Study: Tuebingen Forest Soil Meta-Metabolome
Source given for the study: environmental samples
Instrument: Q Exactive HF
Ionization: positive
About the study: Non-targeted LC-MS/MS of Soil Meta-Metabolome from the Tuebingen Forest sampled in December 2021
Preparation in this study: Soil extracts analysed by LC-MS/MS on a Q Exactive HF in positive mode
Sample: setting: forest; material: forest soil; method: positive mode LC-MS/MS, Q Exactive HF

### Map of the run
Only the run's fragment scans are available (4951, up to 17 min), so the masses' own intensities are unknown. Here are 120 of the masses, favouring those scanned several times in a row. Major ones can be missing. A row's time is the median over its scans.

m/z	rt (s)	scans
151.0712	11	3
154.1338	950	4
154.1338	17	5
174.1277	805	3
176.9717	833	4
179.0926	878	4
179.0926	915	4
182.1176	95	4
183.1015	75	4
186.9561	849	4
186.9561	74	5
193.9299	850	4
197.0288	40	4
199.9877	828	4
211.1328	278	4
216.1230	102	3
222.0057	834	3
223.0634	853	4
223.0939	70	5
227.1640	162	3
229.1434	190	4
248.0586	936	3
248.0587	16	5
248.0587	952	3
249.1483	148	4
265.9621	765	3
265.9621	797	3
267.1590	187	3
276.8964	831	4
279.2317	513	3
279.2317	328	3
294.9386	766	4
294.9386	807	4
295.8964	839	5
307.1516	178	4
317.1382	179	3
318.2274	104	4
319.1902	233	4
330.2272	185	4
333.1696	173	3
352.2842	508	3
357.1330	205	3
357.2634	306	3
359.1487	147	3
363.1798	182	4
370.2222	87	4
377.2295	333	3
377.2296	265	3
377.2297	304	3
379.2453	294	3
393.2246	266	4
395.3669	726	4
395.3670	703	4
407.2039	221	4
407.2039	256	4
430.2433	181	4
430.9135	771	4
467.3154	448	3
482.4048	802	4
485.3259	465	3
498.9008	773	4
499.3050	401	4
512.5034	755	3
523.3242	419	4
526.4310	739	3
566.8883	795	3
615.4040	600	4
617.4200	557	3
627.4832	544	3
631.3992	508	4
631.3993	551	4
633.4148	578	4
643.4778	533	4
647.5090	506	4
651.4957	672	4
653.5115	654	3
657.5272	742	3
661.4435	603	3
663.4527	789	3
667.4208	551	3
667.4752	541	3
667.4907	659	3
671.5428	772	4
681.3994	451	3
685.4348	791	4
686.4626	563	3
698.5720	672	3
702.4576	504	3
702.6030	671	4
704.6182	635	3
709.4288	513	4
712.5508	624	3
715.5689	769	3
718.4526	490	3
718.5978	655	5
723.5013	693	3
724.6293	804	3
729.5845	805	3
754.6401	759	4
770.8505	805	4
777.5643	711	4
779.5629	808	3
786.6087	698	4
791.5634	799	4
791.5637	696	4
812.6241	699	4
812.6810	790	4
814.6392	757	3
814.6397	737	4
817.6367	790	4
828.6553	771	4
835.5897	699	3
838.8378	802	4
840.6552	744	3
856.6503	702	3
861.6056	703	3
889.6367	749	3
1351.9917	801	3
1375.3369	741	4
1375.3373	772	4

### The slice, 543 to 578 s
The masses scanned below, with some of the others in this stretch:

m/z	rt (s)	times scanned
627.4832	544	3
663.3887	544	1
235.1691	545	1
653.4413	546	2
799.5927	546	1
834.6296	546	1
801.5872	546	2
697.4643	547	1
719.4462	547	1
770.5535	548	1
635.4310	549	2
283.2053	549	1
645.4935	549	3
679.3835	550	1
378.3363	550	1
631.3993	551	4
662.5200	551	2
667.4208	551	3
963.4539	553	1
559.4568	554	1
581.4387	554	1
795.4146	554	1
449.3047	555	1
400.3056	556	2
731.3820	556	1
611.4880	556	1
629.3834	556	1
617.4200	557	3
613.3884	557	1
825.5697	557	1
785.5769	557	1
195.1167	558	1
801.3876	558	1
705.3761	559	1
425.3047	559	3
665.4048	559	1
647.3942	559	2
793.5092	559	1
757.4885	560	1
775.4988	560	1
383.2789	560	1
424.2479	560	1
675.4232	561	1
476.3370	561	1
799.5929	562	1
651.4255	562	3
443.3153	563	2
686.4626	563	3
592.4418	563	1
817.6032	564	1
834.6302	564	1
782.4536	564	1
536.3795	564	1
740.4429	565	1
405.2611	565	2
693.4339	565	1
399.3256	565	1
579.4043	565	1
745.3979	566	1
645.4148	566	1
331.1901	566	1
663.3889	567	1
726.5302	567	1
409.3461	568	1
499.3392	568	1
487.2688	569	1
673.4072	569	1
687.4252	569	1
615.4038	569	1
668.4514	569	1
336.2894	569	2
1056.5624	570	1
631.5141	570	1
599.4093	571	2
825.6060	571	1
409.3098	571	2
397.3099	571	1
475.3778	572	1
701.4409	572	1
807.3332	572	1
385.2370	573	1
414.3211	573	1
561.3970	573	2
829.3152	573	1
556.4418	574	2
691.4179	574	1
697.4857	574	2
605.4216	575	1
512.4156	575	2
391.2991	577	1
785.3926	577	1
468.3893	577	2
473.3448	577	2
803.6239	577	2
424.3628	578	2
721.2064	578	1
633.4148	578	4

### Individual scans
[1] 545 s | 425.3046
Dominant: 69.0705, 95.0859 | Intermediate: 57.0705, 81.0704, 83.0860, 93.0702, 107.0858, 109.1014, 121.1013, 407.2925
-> The ion is C28H41O3+. Class: Steroids and steroid derivatives. This scan alone may not settle the call.

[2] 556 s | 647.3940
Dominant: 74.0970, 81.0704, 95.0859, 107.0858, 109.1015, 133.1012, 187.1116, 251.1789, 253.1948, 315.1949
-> Ion formula probably C40H55O7+. Another ion of the same compound would help confirm this.

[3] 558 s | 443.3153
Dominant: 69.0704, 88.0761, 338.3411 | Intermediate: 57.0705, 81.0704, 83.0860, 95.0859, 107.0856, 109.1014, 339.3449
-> Fragments with one fitting formula: 107.0856 C8H11+, 95.0859 C7H11+, 88.0761 C4H10NO+, 83.0860 C6H11+, 81.0704 C6H9+.

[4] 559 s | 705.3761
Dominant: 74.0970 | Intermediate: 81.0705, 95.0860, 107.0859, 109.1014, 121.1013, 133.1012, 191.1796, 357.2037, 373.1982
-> Fragments with one fitting formula: 109.1014 C8H13+, 107.0859 C8H11+, 95.0860 C7H11+.

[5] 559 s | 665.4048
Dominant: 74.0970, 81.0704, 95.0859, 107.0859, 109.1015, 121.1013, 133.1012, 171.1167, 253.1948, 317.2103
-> Fragments with one fitting formula: 109.1015 C8H13+, 107.0859 C8H11+, 95.0859 C7H11+, 81.0704 C6H9+.

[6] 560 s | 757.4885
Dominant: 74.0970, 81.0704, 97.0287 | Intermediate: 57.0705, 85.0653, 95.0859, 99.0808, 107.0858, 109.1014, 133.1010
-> Assigned ions: 109.1014 C8H13+, 97.0287 C5H5O2+, 81.0704 C6H9+. Ion formula probably C44H69O10+.

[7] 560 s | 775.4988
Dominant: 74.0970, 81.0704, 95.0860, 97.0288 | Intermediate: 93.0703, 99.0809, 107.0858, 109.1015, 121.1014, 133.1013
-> Ion formula probably C44H71O11+. Another ion of the same compound would help confirm this.

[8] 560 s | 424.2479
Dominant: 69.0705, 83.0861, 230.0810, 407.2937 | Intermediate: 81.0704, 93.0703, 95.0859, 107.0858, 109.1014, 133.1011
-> Ion formula probably C26H34NO4+. Another ion of the same compound would help confirm this.

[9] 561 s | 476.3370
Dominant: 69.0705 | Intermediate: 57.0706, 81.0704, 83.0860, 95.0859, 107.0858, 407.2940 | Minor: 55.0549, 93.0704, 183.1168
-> Assigned ions: 83.0860 C6H11+, 81.0704 C6H9+, 69.0705 C5H9+. Likely formula C28H42O5 ([M+NH4]+, ion C28H46NO5+).

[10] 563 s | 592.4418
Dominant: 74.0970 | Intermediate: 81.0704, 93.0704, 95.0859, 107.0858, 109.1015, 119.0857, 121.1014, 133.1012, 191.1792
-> Fragments with one fitting formula: 109.1015 C8H13+, 107.0858 C8H11+, 95.0859 C7H11+, 93.0704 C7H9+, 81.0704 C6H9+.

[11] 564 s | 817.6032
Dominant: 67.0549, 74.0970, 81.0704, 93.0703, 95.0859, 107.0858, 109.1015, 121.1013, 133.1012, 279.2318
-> Fragments with one fitting formula: 109.1015 C8H13+, 107.0858 C8H11+, 95.0859 C7H11+, 93.0703 C7H9+, 81.0704 C6H9+.

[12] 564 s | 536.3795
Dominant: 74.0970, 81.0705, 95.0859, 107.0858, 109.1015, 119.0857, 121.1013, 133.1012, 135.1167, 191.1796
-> Fragments with one fitting formula: 119.0857 C9H11+, 109.1015 C8H13+, 107.0858 C8H11+, 95.0859 C7H11+.

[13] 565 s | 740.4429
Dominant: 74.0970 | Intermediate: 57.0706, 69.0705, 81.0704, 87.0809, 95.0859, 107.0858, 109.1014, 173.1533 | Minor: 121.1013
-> Fragments with one fitting formula: 173.1533 C10H21O2+, 109.1014 C8H13+, 95.0859 C7H11+, 87.0809 C5H11O+, 81.0704 C6H9+.

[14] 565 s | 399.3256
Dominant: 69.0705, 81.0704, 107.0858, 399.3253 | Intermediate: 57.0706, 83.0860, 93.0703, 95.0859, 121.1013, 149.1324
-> Fragment formulas: 107.0858 C8H11+, 83.0860 C6H11+, 81.0704 C6H9+, 69.0705 C5H9+. The ion is C27H43O2+.
Possible structures (probability):
  Calcitriol, C=C1C(=CC=C2CCCC3(C)C2CCC3C(C)CCCC(C)(C)O)CC(O)CC1O as [M+H-H2O]+, p=11%
  CC(C)C(C)C=CC(C)C1CCC2C(=CC=C3CC(O)CCC3=O)CCCC21C as [M+H]+, p=7%
  CC1=C(C=CC2=CCCC3(C)C2CCC3C(C)CCCC(C)C)CC(O)CC1=O as [M+H]+, p=6%
  C=C1CCC(O)C(O)C1=CC=C1CCCC2(C)C1CCC2C(C)CCCC(C)(C)O as [M+H-H2O]+, p=5%
  not listed, p=71%

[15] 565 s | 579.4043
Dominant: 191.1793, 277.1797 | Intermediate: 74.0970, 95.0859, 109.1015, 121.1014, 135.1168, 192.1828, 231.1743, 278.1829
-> Fragments with one fitting formula: 109.1015 C8H13+, 95.0859 C7H11+.

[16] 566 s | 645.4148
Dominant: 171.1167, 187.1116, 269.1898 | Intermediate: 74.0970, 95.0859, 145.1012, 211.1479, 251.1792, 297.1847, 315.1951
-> Fragments with one fitting formula: 95.0859 C7H11+.

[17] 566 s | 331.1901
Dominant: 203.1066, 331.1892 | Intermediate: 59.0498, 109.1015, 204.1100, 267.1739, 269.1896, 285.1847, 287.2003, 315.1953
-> Precursor loses CO2 to 287.2003, CH2O2 to 285.1847, CH2O2 + H2O to 267.1739. [M+H]+ of C20H26O4; best candidate, uncertain: 15-Hydroxy-7-oxodehydroabietic acid, CC(C)(O)c1ccc2c(c1)C(=O)CC1C(C)(C(=O)O)CCCC21C. Class: Prenol lipids.
Possible structures for C20H26O4 [M+H]+ (probability):
  15-Hydroxy-7-oxodehydroabietic acid, CC(C)(O)c1ccc2c(c1)C(=O)CC1C(C)(C(=O)O)CCCC21C, p=57%
  not listed, p=43%

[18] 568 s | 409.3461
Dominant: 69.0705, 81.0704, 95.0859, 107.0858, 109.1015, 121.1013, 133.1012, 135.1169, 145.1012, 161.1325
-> Peaks explained: 95.0859 C7H11+, 81.0704 C6H9+, 69.0705 C5H9+. The ion is C29H45O+.

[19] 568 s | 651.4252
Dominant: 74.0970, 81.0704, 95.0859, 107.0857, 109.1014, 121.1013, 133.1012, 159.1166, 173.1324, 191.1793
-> Ion formula probably C40H59O7+. Another ion of the same compound would help confirm this.

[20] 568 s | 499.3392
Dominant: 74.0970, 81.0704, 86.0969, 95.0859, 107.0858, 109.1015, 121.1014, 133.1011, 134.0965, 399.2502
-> Fragments with one fitting formula: 134.0965 C9H12N+, 109.1015 C8H13+, 95.0859 C7H11+, 86.0969 C5H12N+, 81.0704 C6H9+. Possible markers: 86.0969 (leucine or isoleucine immonium).

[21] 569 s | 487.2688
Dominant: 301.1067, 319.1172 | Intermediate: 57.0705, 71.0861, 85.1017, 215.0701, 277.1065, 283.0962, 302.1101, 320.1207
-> Peaks explained: 319.1172 C17H19O6+, 301.1067 C17H17O5+. The ion is C28H39O7+.

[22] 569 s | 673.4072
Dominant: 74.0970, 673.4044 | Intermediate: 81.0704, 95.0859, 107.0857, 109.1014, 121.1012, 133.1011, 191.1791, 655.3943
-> Likely formula C40H58O7 ([M+Na]+, ion C40H58NaO7+). Another ion of the same compound would help confirm this.

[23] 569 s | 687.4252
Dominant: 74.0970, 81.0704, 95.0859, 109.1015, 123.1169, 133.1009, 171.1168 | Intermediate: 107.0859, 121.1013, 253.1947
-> Fragments with one fitting formula: 109.1015 C8H13+, 107.0859 C8H11+, 95.0859 C7H11+, 81.0704 C6H9+.

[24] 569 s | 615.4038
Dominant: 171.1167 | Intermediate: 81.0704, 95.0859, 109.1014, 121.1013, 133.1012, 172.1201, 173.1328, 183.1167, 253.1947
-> Ion formula probably C40H55O5+. Another ion of the same compound would help confirm this.

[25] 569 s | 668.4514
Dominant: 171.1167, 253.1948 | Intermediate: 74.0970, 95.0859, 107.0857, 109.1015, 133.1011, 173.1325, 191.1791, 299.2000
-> Appears at about the same time as scan 22, and together they fit one molecule, C40H58O7, as [M+Na]+ there and [M+NH4]+ here. The ion is then C40H62NO7+.

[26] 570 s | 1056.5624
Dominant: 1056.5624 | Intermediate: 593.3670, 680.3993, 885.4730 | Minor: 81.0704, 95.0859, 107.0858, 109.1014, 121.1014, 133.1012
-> Fragments with one fitting formula: 109.1014 C8H13+, 107.0858 C8H11+, 95.0859 C7H11+, 81.0704 C6H9+.

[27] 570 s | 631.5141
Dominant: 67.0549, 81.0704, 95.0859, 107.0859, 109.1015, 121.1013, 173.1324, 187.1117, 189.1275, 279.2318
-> Fragments with one fitting formula: 109.1015 C8H13+, 107.0859 C8H11+, 95.0859 C7H11+, 81.0704 C6H9+.

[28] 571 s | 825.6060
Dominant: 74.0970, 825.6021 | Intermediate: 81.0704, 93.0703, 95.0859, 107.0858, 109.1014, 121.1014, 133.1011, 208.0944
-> Fragments with one fitting formula: 107.0858 C8H11+, 95.0859 C7H11+, 93.0703 C7H9+, 81.0704 C6H9+, 74.0970 C4H12N+.

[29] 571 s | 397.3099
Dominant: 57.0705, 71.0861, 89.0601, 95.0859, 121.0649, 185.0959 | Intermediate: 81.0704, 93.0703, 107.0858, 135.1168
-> Peaks explained: 185.0959 C13H13O+, 121.0649 C8H9O+, 71.0861 C5H11+. Ion formula probably C27H41O2+.

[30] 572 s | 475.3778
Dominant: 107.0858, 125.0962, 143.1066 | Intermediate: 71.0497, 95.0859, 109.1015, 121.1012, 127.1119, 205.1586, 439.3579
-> The ion is C30H51O4+. Class: Prenol lipids.

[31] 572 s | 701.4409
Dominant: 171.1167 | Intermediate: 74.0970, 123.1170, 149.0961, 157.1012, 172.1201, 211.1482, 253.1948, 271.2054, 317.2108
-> Unknown.

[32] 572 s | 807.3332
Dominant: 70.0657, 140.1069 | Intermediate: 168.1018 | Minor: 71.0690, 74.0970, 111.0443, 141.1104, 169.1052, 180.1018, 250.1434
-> Fragments with one fitting formula: 140.1069 C8H14NO+, 74.0970 C4H12N+.

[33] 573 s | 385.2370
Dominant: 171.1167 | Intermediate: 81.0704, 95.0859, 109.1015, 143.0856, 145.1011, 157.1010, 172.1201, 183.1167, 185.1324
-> Assigned ions: 143.0856 C11H11+, 95.0859 C7H11+. The ion is C24H33O4+. Class: Prenol lipids.

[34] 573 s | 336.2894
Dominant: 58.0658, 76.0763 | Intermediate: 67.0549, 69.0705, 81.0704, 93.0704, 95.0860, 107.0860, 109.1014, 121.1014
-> Assigned product ions: 95.0860 C7H11+, 76.0763 C3H10NO+, 58.0658 C3H8N+. The ion is C21H38NO2+.

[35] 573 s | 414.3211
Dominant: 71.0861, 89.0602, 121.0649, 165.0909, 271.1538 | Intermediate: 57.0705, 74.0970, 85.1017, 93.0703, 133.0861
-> Fragments: 271.1538 C14H23O5+, 165.0909 C10H13O2+, 121.0649 C8H9O+, 85.1017 C6H13+, 71.0861 C5H11+, 57.0705 C4H9+. Tentatively nonoxynol 4, CCCCCCCCCc1ccc(OCCOCCOCCOCCO)cc1 or a related isomer (C23H40O5, [M+NH4]+).

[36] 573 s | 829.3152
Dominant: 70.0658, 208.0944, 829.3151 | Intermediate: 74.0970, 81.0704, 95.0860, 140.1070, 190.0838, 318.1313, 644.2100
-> Fragments with one fitting formula: 140.1070 C8H14NO+, 95.0860 C7H11+, 81.0704 C6H9+.

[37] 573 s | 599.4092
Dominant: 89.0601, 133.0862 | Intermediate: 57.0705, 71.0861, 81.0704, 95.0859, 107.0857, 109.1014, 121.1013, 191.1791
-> Fragments with one fitting formula: 109.1014 C8H13+, 95.0859 C7H11+, 89.0601 C4H9O2+, 81.0704 C6H9+, 71.0861 C5H11+. Possible markers: 89.0601 (polyethylene glycol unit).

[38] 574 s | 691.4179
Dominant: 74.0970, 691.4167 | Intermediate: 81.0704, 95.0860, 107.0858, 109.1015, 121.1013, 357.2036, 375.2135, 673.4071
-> Fragments with one fitting formula: 109.1015 C8H13+, 107.0858 C8H11+, 95.0860 C7H11+, 81.0704 C6H9+.

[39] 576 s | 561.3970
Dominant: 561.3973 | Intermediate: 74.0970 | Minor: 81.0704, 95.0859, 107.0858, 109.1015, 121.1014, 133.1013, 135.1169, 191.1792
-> Likely formula C28H58O9 ([M+Na]+, ion C28H58NaO9+). Another ion of the same compound would help confirm this.

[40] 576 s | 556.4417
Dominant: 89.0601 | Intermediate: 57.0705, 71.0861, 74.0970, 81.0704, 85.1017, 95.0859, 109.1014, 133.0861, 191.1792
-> Elutes with scan 39, and together they fit one molecule, C28H58O9, as [M+Na]+ there and [M+NH4]+ here. So this ion is probably C28H62NO9+.

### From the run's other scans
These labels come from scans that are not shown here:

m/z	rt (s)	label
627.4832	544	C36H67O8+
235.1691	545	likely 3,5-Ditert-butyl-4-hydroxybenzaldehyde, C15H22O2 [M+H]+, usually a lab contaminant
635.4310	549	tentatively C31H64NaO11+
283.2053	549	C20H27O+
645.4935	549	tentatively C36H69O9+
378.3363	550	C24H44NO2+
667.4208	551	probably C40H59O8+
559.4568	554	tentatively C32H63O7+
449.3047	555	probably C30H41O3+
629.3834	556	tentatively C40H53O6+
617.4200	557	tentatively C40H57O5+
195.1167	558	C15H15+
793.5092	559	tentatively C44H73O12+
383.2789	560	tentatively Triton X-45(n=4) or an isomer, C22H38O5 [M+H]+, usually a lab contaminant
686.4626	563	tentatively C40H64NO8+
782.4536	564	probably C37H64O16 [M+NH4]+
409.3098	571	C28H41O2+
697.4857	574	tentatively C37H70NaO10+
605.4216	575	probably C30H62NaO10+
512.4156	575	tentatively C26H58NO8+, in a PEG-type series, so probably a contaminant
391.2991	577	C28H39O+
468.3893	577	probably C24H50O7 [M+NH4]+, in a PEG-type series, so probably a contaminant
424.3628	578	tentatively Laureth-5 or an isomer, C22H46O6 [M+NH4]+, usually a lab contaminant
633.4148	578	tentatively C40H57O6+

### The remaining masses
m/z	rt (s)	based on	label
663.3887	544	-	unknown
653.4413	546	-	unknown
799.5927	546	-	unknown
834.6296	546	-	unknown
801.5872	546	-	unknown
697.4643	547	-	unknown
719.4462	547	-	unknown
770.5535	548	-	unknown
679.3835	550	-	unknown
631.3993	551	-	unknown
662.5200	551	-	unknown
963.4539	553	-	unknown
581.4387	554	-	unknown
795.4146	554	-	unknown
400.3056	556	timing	probably [M+NH4]+ of the molecule that gives 383.2789 (tentatively Triton X-45(n=4) or an isomer), usually a lab contaminant
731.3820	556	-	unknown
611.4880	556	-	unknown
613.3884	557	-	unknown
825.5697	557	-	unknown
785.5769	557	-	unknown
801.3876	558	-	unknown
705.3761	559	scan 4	unknown
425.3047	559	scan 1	probably C28H41O3+
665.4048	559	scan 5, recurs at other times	unknown (perhaps background, or a peak's tail)
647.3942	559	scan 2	tentatively C40H55O7+
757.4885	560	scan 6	tentatively C44H69O10+
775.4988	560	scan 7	tentatively C44H71O11+
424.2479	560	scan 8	tentatively C26H34NO4+
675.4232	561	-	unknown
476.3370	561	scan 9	probably C28H42O5 [M+NH4]+
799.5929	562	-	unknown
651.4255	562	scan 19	tentatively C40H59O7+
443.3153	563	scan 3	unknown
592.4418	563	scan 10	unknown
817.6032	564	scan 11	unknown
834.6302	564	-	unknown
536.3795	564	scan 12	unknown
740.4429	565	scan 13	unknown
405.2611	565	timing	probably [M+Na]+ of the molecule that gives 383.2789 (tentatively Triton X-45(n=4) or an isomer), usually a lab contaminant
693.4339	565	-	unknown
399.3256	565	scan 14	C27H43O2+
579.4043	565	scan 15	unknown
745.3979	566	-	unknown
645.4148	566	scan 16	unknown
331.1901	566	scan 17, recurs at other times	tentatively 15-Hydroxy-7-oxodehydroabietic acid, C20H26O4 [M+H]+ (perhaps background, or a peak's tail)
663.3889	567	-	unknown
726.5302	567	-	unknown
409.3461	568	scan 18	C29H45O+
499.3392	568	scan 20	unknown
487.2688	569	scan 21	C28H39O7+
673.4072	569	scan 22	probably C40H58O7 [M+Na]+
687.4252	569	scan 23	unknown
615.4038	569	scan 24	tentatively C40H55O5+
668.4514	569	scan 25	C40H62NO7+
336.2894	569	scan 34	C21H38NO2+
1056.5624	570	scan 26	unknown
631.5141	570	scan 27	unknown
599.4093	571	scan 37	unknown
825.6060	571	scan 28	unknown
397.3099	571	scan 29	tentatively C27H41O2+
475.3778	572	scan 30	C30H51O4+
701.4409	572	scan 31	unknown
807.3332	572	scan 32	unknown
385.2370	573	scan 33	C24H33O4+
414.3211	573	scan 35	tentatively nonoxynol 4 or an isomer, C23H40O5 [M+NH4]+, usually a lab contaminant
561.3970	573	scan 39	probably C28H58O9 [M+Na]+
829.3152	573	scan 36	unknown
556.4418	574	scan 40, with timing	probably [M+NH4]+ of the molecule that gives 561.3970 (C28H58O9)
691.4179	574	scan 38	unknown
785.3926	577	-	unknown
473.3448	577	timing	probably [M+Na]+ of the molecule that gives 468.3893 (C24H50O7), in a PEG-type series, so probably a contaminant
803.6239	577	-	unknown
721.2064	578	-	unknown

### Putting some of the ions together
- At 560 s, 3 masses probably come from one molecule, tentatively Triton X-45(n=4) or an isomer (C22H38O5), usually a lab contaminant: 383.2789 [M+H]+, 405.2611 [M+Na]+ and 400.3056 [M+NH4]+.
- At 573 s, 2 masses probably come from one molecule, C28H58O9: 561.3970 [M+Na]+ and 556.4418 [M+NH4]+.
- At 577 s, 2 masses probably come from one molecule, C24H50O7, in a PEG-type series, so probably a contaminant: 468.3893 [M+NH4]+ and 473.3448 [M+Na]+.